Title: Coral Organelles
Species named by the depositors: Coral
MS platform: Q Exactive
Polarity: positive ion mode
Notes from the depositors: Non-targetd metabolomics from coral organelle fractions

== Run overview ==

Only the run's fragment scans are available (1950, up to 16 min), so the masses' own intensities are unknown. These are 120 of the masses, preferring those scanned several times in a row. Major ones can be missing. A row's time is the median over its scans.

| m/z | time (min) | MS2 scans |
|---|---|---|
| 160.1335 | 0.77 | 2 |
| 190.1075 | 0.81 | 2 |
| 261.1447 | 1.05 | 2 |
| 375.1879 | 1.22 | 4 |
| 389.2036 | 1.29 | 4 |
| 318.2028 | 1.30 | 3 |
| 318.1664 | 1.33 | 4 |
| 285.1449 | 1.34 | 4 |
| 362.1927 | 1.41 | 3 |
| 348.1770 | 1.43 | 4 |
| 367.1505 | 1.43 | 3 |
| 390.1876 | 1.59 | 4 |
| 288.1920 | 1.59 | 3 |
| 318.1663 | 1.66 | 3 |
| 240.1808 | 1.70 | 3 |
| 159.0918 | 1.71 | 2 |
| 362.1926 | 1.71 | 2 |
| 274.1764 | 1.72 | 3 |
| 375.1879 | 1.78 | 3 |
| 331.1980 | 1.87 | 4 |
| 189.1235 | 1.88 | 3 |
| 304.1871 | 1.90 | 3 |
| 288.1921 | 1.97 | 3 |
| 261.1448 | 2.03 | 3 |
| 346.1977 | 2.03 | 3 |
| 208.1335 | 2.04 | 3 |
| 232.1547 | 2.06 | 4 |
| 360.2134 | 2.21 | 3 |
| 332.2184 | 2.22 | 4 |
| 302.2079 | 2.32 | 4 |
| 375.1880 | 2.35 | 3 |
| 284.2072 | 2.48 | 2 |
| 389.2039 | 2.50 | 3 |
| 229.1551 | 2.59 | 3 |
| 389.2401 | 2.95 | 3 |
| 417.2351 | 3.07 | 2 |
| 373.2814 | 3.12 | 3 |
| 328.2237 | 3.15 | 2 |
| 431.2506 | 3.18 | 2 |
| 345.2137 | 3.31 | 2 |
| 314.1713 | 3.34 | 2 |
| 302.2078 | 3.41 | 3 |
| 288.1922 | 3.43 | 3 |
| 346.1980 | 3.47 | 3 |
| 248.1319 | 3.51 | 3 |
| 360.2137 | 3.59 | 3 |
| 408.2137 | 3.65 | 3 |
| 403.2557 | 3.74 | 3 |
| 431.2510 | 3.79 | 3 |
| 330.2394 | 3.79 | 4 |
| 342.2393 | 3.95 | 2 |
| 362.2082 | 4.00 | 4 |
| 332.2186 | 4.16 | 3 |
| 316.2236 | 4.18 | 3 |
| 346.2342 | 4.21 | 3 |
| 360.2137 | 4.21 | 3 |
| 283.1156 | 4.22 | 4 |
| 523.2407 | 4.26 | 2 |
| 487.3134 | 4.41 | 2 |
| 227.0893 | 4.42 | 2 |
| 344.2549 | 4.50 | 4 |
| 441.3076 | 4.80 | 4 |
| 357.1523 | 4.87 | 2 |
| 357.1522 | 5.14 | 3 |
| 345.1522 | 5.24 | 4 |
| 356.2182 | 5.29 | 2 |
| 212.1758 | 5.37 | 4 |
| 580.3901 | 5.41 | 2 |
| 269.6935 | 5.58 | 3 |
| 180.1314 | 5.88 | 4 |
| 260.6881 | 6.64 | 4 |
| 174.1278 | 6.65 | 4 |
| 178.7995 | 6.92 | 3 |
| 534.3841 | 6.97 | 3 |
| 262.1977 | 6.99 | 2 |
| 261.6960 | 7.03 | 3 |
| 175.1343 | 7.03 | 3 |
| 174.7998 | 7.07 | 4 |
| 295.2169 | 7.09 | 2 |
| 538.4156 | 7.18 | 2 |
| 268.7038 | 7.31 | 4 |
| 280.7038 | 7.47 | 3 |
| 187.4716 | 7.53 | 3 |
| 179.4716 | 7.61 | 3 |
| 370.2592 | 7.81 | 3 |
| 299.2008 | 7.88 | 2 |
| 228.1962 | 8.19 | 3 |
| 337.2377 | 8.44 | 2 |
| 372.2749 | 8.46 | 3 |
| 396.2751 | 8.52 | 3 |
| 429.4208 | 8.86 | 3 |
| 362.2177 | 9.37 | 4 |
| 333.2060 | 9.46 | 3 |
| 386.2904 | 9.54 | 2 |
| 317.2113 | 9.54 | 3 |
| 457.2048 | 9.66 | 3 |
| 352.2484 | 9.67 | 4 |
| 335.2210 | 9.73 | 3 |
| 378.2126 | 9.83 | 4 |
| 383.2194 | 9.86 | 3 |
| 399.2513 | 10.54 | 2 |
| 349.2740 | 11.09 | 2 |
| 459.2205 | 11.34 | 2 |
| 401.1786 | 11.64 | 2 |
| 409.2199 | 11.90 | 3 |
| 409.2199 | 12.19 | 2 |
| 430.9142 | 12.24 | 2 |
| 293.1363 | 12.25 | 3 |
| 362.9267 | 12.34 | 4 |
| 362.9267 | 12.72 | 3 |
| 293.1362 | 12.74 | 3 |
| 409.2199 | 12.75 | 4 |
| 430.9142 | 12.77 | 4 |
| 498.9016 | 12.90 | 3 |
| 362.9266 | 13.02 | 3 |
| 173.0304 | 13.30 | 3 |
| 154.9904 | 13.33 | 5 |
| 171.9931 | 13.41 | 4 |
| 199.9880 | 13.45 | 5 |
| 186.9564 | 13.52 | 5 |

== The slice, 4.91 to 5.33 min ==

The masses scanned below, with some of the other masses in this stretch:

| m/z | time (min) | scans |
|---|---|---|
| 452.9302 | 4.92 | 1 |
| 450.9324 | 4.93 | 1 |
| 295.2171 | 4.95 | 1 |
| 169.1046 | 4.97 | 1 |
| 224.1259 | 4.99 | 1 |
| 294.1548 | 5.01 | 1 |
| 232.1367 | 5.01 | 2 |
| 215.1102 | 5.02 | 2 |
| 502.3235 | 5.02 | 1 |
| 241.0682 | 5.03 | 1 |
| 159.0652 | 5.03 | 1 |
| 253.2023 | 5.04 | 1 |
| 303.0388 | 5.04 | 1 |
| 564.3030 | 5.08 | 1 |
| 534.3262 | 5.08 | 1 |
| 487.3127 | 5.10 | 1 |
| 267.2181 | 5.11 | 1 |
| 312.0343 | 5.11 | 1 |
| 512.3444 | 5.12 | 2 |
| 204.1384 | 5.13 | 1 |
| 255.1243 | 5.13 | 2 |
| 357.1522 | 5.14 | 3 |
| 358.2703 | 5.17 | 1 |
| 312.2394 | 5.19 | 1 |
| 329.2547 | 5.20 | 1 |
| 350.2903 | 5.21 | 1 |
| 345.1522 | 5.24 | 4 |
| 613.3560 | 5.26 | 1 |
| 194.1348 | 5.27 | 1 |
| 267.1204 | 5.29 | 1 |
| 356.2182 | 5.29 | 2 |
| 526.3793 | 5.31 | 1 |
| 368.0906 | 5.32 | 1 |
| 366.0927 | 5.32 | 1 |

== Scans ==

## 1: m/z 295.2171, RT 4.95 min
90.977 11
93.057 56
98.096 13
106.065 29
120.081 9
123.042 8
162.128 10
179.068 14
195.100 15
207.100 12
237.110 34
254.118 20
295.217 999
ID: Ion C20H27N2+, likely [M+H]+ of C20H26N2; structure open.
Peak formulas, by exact mass: 93.057 = C6H7N+•; 98.096 = C6H12N+ (loss of C14H15N); 106.065 = C7H8N+ (loss of C13H19N); 120.081 = C8H10N+ (loss of C12H17N); 162.128 = C11H16N+ (loss of C9H11N); 295.217 = C20H27N2+ precursor

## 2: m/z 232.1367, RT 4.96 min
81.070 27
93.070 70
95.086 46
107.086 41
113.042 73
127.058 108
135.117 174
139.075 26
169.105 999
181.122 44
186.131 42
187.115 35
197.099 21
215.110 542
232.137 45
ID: The ion is C11H22NO2S+.
Peak formulas, by exact mass: 93.070 = C7H9+; 95.086 = C7H11+ (loss of C4H11NO2S); 107.086 = C8H11+; 113.042 = C6H9S+ (loss of C5H13NO2); 127.058 = C7H11S+ (loss of C4H11NO2); 135.117 = C10H15+; 169.105 = C10H17S+ (loss of CH5NO2); 181.122 = C11H17O2+; 186.131 = C10H20NS+ (loss of CH2O2); 215.110 = C11H19O2S+ (loss of NH3); 232.137 = C11H22NO2S+ precursor

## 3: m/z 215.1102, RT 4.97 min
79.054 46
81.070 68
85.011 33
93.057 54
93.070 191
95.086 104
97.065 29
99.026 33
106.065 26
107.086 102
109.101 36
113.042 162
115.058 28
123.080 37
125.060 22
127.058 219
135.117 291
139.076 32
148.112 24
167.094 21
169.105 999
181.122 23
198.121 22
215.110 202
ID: The ion is C11H19O2S+.
Peak formulas, by exact mass: 79.054 = C6H7+ (loss of C5H12O2S); 81.070 = C6H9+ (loss of C5H10O2S); 93.070 = C7H9+ (loss of C4H10O2S); 95.086 = C7H11+ (loss of C4H8O2S); 107.086 = C8H11+ (loss of C3H8O2S); 113.042 = C6H9S+ (loss of C5H10O2); 127.058 = C7H11S+ (loss of C4H8O2); 135.117 = C10H15+ (loss of CH4O2S); 169.105 = C10H17S+ (loss of CH2O2); 215.110 = C11H19O2S+ precursor

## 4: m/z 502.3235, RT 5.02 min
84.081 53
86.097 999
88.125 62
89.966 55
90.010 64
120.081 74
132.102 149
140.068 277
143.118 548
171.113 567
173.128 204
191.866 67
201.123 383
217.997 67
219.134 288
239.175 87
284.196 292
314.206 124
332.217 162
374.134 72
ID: Ion C23H44N5O7+, likely [M+H]+ of C23H43N5O7; structure open.
Peak formulas, by exact mass: 84.081 = C5H10N+; 86.097 = C5H12N+; 120.081 = C8H10N+; 132.102 = C6H14NO2+; 143.118 = C7H15N2O+; 171.113 = C8H15N2O2+; 173.128 = C8H17N2O2+; 201.123 = C9H17N2O3+; 219.134 = C9H19N2O4+

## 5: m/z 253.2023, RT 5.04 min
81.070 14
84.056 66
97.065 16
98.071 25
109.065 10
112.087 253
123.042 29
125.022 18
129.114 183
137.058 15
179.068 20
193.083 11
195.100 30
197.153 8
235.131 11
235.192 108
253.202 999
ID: Best ion formula, uncertain: C13H25N4O+.
Peak formulas, by exact mass: 81.070 = C6H9+ (loss of C7H16N4O); 84.056 = C3H6N3+ (loss of C10H19NO); 97.065 = C6H9O+ (loss of C7H16N4); 98.071 = C4H8N3+ (loss of C9H17NO); 112.087 = C5H10N3+ (loss of C8H15NO); 129.114 = C5H13N4+ (loss of C8H12O); 235.192 = C13H23N4+ (loss of H2O); 253.202 = C13H25N4O+ precursor

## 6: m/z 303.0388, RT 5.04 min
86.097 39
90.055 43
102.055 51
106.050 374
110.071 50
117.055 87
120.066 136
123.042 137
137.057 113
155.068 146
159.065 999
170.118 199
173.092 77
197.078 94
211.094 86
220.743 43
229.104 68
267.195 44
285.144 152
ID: Small ions: 159.065 C7H11O4+, 117.055 C5H9O3+, 110.071 C5H8N3+, 106.050 C3H8NO3+, 102.055 C4H8NO2+. Formula: undetermined. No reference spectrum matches.

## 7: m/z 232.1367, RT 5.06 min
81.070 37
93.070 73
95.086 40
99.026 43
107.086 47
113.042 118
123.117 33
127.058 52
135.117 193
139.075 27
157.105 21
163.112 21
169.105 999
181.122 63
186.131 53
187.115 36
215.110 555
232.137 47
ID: The ion is C11H22NO2S+.
Peak formulas, by exact mass: 93.070 = C7H9+; 95.086 = C7H11+ (loss of C4H11NO2S); 99.026 = C5H7S+ (loss of C6H15NO2); 107.086 = C8H11+; 113.042 = C6H9S+ (loss of C5H13NO2); 127.058 = C7H11S+ (loss of C4H11NO2); 135.117 = C10H15+; 169.105 = C10H17S+ (loss of CH5NO2); 181.122 = C11H17O2+; 186.131 = C10H20NS+ (loss of CH2O2); 215.110 = C11H19O2S+ (loss of NH3); 232.137 = C11H22NO2S+ precursor

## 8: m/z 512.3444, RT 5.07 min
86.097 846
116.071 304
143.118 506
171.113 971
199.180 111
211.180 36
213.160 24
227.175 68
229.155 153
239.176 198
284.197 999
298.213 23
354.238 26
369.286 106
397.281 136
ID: Ion C25H46N5O6+, likely [M+H]+ of C25H45N5O6; structure open.
Peak formulas, by exact mass: 86.097 = C5H12N+; 116.071 = C5H10NO2+; 143.118 = C7H15N2O+; 171.113 = C8H15N2O2+; 199.180 = C11H23N2O+; 227.175 = C12H23N2O2+; 229.155 = C11H21N2O3+; 239.176 = C13H23N2O2+; 284.197 = C14H26N3O3+; 369.286 = C19H37N4O3+ (loss of C6H9NO3); 397.281 = C20H37N4O4+ (loss of C5H9NO2)

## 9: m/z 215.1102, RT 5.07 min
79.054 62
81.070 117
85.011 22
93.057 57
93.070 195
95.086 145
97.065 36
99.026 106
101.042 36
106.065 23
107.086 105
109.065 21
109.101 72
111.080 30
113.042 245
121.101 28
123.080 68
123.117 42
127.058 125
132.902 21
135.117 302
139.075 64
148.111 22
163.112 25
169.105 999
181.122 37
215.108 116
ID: The ion is C11H19O2S+.
Peak formulas, by exact mass: 79.054 = C6H7+ (loss of C5H12O2S); 81.070 = C6H9+ (loss of C5H10O2S); 93.070 = C7H9+ (loss of C4H10O2S); 95.086 = C7H11+ (loss of C4H8O2S); 99.026 = C5H7S+ (loss of C6H12O2); 107.086 = C8H11+ (loss of C3H8O2S); 109.101 = C8H13+ (loss of C3H6O2S); 113.042 = C6H9S+ (loss of C5H10O2); 123.080 = C8H11O+ (loss of C3H8OS); 123.117 = C9H15+ (loss of C2H4O2S); 127.058 = C7H11S+ (loss of C4H8O2); 135.117 = C10H15+ (loss of CH4O2S); 139.075 = C8H11O2+ (loss of C3H8S); 169.105 = C10H17S+ (loss of CH2O2); 215.108 = C11H19O2S+ precursor

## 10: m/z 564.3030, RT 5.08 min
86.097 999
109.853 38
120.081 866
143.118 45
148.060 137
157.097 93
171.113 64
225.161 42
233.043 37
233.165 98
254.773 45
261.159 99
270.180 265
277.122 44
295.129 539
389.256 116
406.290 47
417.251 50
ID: Ion C27H42N5O8+, likely [M+H]+ of C27H41N5O8; structure open.
Peak formulas, by exact mass: 86.097 = C5H12N+; 120.081 = C8H10N+; 143.118 = C7H15N2O+; 148.060 = C5H10NO4+; 157.097 = C7H13N2O2+; 171.113 = C8H15N2O2+; 225.161 = C12H21N2O2+; 233.165 = C14H21N2O+; 295.129 = C14H19N2O5+; 389.256 = C21H33N4O3+ (loss of C6H9NO5)

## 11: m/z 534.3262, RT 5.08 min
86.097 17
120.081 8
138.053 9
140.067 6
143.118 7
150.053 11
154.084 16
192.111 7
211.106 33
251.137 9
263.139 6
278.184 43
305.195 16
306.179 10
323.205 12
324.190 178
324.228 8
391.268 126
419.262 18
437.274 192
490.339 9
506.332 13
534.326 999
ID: Elutes with scan 8, and together they fit one molecule, C25H45N5O6, as [M+H]+ there and [M+Na]+ here. The ion is then C25H45N5NaO6+.
Peak formulas, by exact mass: 86.097 = C5H12N+; 120.081 = C8H10N+; 138.053 = C5H9NNaO2+; 150.053 = C6H9NNaO2+; 154.084 = C6H13NNaO2+; 211.106 = C8H16N2NaO3+; 251.137 = C11H20N2NaO3+; 278.184 = C13H25N3NaO2+; 305.195 = C14H26N4NaO2+; 306.179 = C14H25N3NaO3+; 323.205 = C14H28N4NaO3+; 324.190 = C14H27N3NaO4+; 324.228 = C17H30N3O3+; 391.268 = C19H36N4NaO3+ (loss of C6H9NO3); 419.262 = C20H36N4NaO4+ (loss of C5H9NO2); 437.274 = C20H38N4NaO5+ (loss of C5H7NO); 506.332 = C24H45N5NaO5+ (loss of CO); 534.326 = C25H45N5NaO6+ precursor

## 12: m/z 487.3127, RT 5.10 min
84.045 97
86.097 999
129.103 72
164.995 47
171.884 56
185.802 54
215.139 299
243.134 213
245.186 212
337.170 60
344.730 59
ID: Ion C23H43N4O7+, likely [M+H]+ of C23H42N4O7; structure open.
Possible structures for C23H42N4O7 [M+H]+ (probability): CCC(C)C(N)C(=O)NC(CCC(=O)O)C(=O)NC(C(=O)NC(CC(C)C)C(=O)O)C(C)CC (in silico) 6%; CCC(C)C(N)C(=O)NC(CCC(=O)O)C(=O)NC(C(=O)NC(C(=O)O)C(C)CC)C(C)CC (in silico) 5%; not listed 89%
Peak formulas, by exact mass: 84.045 = C4H6NO+; 86.097 = C5H12N+; 129.103 = C6H13N2O+; 215.139 = C10H19N2O3+; 243.134 = C11H19N2O4+; 245.186 = C12H25N2O3+

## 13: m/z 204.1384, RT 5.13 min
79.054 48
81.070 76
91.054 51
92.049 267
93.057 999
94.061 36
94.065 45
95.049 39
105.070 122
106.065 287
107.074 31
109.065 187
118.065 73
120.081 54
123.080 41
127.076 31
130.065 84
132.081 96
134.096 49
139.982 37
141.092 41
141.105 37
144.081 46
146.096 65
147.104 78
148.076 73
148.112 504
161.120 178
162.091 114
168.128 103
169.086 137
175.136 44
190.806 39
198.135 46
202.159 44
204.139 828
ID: The ion is C13H18NO+. Class: Pyridines and derivatives.
Peak formulas, by exact mass: 79.054 = C6H7+ (loss of C7H11NO); 81.070 = C6H9+ (loss of C7H9NO); 91.054 = C7H7+ (loss of C6H11NO); 92.049 = C6H6N+ (loss of C7H12O); 93.057 = C6H7N+•; 94.065 = C6H8N+ (loss of C7H10O); 105.070 = C8H9+ (loss of C5H9NO); 106.065 = C7H8N+ (loss of C6H10O); 109.065 = C7H9O+ (loss of C6H9N); 118.065 = C8H8N+ (loss of C5H10O); 120.081 = C8H10N+ (loss of C5H8O); 123.080 = C8H11O+ (loss of C5H7N); 130.065 = C9H8N+ (loss of C4H10O); 132.081 = C9H10N+ (loss of C4H8O); 134.096 = C9H12N+ (loss of C4H6O); 144.081 = C10H10N+ (loss of C3H8O); 146.096 = C10H12N+ (loss of C3H6O); 148.076 = C9H10NO+ (loss of C4H8); 148.112 = C10H14N+ (loss of C3H4O); 161.120 = C11H15N+•; 162.091 = C10H12NO+ (loss of C3H6); 204.139 = C13H18NO+ precursor

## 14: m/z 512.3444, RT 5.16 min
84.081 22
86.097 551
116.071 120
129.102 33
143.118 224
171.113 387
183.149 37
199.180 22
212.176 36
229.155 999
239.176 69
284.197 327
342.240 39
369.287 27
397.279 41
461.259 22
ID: Ion C25H46N5O6+, likely [M+H]+ of C25H45N5O6; structure open.
Peak formulas, by exact mass: 86.097 = C5H12N+; 116.071 = C5H10NO2+; 143.118 = C7H15N2O+; 171.113 = C8H15N2O2+; 229.155 = C11H21N2O3+; 239.176 = C13H23N2O2+; 284.197 = C14H26N3O3+

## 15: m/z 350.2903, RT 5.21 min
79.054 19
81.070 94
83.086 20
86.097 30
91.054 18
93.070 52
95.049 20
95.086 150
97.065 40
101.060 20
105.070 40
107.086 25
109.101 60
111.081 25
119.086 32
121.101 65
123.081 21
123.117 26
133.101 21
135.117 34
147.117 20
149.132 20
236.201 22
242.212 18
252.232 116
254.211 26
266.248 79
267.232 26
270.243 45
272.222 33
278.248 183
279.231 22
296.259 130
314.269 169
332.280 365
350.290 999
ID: Ion C18H40NO5+, likely [M+H]+ of C18H39NO5; structure open.
Peak formulas, by exact mass: 79.054 = C6H7+; 81.070 = C6H9+; 83.086 = C6H11+; 86.097 = C5H12N+; 91.054 = C7H7+; 93.070 = C7H9+; 95.049 = C6H7O+; 95.086 = C7H11+; 97.065 = C6H9O+; 101.060 = C5H9O2+; 105.070 = C8H9+; 107.086 = C8H11+; 109.101 = C8H13+; 111.081 = C7H11O+; 119.086 = C9H11+; 121.101 = C9H13+; 123.081 = C8H11O+; 123.117 = C9H15+; 133.101 = C10H13+; 135.117 = C10H15+; 147.117 = C11H15+; 149.132 = C11H17+; 236.201 = C15H26NO+; 252.232 = C16H30NO+; 254.211 = C15H28NO2+; 266.248 = C17H32NO+; 267.232 = C17H31O2+; 270.243 = C16H32NO2+; 272.222 = C15H30NO3+; 278.248 = C18H32NO+; 279.231 = C18H31O2+; 296.259 = C18H34NO2+ (loss of 3 H2O); 314.269 = C18H36NO3+ (loss of 2 H2O); 332.280 = C18H38NO4+ (loss of H2O); 350.290 = C18H40NO5+ precursor

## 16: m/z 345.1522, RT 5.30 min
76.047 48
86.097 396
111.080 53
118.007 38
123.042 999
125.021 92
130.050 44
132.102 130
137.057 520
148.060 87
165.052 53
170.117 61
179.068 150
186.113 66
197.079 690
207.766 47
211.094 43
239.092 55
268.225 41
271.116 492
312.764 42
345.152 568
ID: Small ions: 170.117 C9H16NO2+, 132.102 C6H14NO2+, 111.080 C7H11O+, 86.097 C5H12N+. Possible markers: 86.097 (leucine or isoleucine immonium). Formula: undetermined. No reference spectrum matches.

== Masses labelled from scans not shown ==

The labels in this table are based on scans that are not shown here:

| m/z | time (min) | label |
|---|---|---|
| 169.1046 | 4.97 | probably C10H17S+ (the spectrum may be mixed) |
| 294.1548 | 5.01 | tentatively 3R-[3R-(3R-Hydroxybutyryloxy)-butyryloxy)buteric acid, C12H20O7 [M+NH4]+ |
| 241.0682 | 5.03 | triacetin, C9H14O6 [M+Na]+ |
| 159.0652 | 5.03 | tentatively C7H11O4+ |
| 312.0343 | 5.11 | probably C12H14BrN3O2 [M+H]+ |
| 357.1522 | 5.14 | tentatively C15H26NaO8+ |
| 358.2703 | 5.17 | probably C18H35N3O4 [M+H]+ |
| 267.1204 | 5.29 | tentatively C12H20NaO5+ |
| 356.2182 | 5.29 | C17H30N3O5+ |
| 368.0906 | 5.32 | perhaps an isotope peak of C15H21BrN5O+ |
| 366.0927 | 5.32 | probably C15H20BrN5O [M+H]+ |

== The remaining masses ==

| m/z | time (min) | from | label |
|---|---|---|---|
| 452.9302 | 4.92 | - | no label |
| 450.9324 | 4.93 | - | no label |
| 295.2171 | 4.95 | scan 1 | probably C20H26N2 [M+H]+ |
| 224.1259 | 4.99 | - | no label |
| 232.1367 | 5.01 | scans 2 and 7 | C11H22NO2S+ |
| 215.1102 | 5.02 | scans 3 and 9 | C11H19O2S+ |
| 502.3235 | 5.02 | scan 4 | probably C23H43N5O7 [M+H]+ |
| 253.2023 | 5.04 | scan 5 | tentatively C13H25N4O+ |
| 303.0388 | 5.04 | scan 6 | no label |
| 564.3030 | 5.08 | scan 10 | probably C27H41N5O8 [M+H]+ |
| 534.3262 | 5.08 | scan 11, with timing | probably [M+Na]+ of the molecule that gives 512.3444 (C25H45N5O6) |
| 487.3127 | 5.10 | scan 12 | probably C23H42N4O7 [M+H]+ |
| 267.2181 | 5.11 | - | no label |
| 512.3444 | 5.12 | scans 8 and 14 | probably C25H45N5O6 [M+H]+ |
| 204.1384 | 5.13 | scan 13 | C13H18NO+ |
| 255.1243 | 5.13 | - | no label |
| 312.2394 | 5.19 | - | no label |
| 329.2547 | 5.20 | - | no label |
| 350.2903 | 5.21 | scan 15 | probably C18H39NO5 [M+H]+ |
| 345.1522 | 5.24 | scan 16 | no label |
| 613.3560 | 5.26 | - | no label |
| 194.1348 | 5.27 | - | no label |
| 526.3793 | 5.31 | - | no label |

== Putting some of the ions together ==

- At 5.12 min, 2 masses probably come from one molecule, C25H45N5O6: 512.3444 [M+H]+ and 534.3262 [M+Na]+.